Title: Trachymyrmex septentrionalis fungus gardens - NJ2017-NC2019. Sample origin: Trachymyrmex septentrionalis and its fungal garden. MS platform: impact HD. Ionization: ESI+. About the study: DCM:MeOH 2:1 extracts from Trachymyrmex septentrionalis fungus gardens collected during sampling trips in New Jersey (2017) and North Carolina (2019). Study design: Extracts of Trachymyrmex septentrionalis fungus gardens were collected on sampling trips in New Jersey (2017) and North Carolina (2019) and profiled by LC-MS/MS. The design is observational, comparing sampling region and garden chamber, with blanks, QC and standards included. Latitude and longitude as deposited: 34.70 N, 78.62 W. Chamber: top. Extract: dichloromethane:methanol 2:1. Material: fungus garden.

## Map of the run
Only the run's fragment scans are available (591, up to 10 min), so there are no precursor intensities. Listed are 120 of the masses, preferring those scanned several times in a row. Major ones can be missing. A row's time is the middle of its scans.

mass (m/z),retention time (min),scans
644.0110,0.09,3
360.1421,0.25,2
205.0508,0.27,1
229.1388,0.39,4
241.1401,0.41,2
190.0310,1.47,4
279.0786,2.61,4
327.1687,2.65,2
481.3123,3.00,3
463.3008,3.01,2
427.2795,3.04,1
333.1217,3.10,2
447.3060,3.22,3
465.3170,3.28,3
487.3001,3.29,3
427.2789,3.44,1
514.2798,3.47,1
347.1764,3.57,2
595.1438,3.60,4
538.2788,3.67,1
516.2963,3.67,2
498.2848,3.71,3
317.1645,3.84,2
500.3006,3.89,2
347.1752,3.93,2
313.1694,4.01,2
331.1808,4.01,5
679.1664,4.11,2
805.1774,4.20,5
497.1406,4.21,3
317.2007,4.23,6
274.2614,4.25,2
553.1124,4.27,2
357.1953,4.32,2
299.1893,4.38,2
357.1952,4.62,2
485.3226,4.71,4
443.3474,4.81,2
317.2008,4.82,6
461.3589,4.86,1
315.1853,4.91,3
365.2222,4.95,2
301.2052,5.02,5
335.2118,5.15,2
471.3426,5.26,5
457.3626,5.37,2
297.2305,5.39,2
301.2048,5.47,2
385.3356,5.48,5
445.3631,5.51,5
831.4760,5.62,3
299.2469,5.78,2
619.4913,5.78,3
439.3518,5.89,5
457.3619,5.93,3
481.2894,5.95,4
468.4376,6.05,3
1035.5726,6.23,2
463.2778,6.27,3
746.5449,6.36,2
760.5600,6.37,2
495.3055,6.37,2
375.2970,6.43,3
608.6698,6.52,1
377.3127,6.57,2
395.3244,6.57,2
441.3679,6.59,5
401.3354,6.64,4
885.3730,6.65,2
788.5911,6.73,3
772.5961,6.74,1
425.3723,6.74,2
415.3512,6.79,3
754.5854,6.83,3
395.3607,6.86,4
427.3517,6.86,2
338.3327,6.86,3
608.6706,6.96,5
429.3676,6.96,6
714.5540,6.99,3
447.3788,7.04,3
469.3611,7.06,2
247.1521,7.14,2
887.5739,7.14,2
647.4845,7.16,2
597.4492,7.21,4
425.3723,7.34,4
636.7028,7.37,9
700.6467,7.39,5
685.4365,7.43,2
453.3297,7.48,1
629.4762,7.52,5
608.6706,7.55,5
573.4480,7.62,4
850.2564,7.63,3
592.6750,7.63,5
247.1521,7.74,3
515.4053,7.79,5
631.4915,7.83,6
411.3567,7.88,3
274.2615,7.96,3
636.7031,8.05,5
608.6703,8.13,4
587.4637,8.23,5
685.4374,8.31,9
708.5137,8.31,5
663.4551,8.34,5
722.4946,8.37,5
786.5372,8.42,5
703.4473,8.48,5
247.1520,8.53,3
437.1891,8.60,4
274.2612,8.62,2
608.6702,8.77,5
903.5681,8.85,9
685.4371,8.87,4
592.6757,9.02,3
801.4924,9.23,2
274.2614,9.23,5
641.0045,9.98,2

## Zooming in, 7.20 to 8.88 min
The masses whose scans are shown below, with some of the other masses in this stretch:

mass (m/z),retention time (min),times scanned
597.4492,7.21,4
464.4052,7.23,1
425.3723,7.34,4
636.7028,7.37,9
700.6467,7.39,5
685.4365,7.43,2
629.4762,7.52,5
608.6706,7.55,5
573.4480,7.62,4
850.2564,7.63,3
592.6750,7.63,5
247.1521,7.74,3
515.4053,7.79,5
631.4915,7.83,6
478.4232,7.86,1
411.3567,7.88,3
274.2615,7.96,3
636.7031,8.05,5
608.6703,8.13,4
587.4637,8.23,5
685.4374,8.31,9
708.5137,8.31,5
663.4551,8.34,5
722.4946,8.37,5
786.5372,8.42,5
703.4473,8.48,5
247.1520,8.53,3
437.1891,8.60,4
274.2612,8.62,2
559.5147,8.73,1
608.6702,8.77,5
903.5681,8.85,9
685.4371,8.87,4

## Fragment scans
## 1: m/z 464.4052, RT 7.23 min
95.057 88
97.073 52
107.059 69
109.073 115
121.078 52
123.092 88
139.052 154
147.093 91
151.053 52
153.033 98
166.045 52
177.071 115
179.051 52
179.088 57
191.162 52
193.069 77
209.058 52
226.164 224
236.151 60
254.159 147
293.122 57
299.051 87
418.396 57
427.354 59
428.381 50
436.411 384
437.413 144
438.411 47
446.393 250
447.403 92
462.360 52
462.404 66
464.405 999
Precursor loses H2O to 446.393. By mass alone: 123.092 C7H11N2+. Formula: undetermined. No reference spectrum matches.

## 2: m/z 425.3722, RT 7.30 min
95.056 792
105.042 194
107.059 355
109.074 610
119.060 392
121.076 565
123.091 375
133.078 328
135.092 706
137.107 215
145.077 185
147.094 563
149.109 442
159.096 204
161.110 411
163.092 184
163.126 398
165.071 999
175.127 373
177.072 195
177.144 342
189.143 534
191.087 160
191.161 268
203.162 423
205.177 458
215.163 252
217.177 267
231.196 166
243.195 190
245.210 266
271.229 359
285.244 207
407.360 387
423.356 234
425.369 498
Precursor loses H2O to 407.360. By mass alone: 123.091 C7H11N2+, 121.076 C7H9N2+. Formula: undetermined. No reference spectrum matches.

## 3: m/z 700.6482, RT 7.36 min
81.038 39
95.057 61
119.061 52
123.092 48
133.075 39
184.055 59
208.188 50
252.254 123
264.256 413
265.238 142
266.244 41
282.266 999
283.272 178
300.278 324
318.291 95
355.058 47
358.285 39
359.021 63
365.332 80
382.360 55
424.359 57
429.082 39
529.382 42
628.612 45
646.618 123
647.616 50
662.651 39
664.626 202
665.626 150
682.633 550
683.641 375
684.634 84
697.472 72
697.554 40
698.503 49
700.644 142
Tentative composition C42H86NO6+. This scan alone may not settle the call. Much of the strong signal is not assigned to this ion.

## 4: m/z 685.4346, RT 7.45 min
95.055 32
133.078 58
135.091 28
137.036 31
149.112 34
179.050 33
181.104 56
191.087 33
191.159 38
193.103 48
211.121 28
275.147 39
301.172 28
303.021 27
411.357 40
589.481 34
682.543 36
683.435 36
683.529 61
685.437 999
Tentative composition C42H63NaO4P+. This ion alone may not settle the call.

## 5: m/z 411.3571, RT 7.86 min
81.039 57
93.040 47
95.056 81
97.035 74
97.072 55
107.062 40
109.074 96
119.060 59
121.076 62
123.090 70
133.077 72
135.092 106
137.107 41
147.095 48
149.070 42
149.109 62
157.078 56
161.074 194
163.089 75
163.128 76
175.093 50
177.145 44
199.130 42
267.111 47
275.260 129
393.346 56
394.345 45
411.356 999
Precursor loses H2O to 393.346. By mass alone: 121.076 C7H9N2+. Formula: undetermined. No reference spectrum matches.

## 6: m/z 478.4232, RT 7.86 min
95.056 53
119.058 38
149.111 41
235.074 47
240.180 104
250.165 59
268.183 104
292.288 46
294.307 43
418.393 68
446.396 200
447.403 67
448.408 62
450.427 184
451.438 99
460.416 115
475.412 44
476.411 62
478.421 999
Precursor loses CO to 450.427, CH4O to 446.396. Formula: undetermined. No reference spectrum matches.

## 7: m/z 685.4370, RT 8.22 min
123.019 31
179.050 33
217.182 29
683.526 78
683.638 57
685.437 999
The ion is C42H63NaO4P+. This ion alone may not settle the call.

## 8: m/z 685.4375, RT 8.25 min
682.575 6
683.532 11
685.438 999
The ion is C42H63NaO4P+. This ion alone may not settle the call.

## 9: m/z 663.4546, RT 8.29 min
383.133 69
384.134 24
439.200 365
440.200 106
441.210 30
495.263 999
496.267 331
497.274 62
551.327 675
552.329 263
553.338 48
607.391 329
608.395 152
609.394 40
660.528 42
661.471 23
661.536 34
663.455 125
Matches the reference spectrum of Tris(2,4-di-tert-butylphenyl)phosphate. Formula C42H63O4P, ion [M+H]+, structure CC(C)(C)c1ccc(OP(=O)(Oc2ccc(C(C)(C)C)cc2C(C)(C)C)Oc2ccc(C(C)(C)C)cc2C(C)(C)C)c(C(C)(C)C)c1.
Peak formulas, by exact mass:
  551.327 = C34H48O4P+
  607.391 = C38H56O4P+
  663.455 = C42H64O4P+ precursor

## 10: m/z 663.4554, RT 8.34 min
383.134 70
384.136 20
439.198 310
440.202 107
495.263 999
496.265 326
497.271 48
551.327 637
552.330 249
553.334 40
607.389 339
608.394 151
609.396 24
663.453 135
C42H63O4P, seen as [M+H]+. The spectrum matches Tris(2,4-di-tert-butylphenyl)phosphate, CC(C)(C)c1ccc(OP(=O)(Oc2ccc(C(C)(C)C)cc2C(C)(C)C)Oc2ccc(C(C)(C)C)cc2C(C)(C)C)c(C(C)(C)C)c1 (MSI level 2). Regioisomers cannot be ruled out by MS2.
Peak formulas, by exact mass:
  551.327 = C34H48O4P+
  607.389 = C38H56O4P+
  663.453 = C42H64O4P+ precursor

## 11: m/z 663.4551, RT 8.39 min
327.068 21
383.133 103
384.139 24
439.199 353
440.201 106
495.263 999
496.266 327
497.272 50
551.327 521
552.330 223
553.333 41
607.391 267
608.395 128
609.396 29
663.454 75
The ion is C42H64O4P+. This scan alone may not settle the call.

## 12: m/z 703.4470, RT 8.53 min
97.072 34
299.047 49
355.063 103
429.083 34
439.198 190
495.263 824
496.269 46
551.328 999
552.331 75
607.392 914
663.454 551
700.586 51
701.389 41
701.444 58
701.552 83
Tentative composition C42H65NaO5P+.
Peak formulas, by exact mass:
  495.263 = C28H41NaO4P+
  551.328 = C34H48O4P+
  607.392 = C38H56O4P+
  663.454 = C42H64O4P+

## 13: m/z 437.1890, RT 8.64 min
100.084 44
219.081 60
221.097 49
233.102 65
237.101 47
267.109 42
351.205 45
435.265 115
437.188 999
Tentative composition C25H29N2O3S+. This scan alone may not settle the call.

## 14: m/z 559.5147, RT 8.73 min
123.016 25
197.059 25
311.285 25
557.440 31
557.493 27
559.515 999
Reads as inorganic or metal-containing ion. This scan alone may not settle the call.

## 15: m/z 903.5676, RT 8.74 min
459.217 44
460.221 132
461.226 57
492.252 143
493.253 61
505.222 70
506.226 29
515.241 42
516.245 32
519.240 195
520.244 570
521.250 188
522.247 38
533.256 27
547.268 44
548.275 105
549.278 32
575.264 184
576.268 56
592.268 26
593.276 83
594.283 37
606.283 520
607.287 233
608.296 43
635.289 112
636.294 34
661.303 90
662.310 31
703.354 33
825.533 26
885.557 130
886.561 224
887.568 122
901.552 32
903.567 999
Tentative composition C55H75N4O7+. This spectrum alone may not be enough to confirm it.
Peak formulas, by exact mass:
  460.221 = C24H32N2O7+•
  519.240 = C32H31N4O3+
  520.244 = C29H34N3O6+
  547.268 = C33H39O7+
  548.275 = C31H38N3O6+
  575.264 = C35H35N4O4+
  593.276 = C35H37N4O5+
  606.283 = C36H38N4O5+•
  635.289 = C39H41NO7+•
  661.303 = C39H41N4O6+
  886.561 = C55H74N4O6+•
  903.567 = C55H75N4O7+ precursor

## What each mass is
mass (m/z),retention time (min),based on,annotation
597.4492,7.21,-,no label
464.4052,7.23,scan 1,no label
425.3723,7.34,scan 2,no label
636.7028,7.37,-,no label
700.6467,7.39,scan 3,tentatively C42H86NO6+ (the spectrum may be mixed)
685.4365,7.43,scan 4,tentatively C42H63NaO4P+
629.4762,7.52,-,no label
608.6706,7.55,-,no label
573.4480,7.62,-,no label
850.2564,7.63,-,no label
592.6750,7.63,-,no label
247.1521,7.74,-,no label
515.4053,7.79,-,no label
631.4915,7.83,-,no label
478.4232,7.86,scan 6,no label
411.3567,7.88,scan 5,no label
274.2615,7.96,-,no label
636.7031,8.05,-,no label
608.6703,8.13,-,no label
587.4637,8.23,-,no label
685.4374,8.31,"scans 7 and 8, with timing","probably [M+Na]+ of the molecule that gives 663.4551 (putatively Tris(2,4-di-tert-butylphenyl)phosphate), usually a lab contaminant"
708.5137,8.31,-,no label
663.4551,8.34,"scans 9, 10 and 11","putatively Tris(2,4-di-tert-butylphenyl)phosphate, C42H63O4P [M+H]+, usually a lab contaminant"
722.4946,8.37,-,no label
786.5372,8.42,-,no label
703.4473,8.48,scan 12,tentatively C42H65NaO5P+
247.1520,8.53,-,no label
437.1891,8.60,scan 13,tentatively C25H29N2O3S+
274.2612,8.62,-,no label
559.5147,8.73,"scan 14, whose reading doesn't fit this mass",no label
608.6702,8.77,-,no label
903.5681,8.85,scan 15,tentatively C55H75N4O7+
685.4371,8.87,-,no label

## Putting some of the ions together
- At 8.34 min, 2 masses probably come from one molecule, putatively Tris(2,4-di-tert-butylphenyl)phosphate (C42H63O4P), usually a lab contaminant: 663.4551 [M+H]+ and 685.4374 [M+Na]+.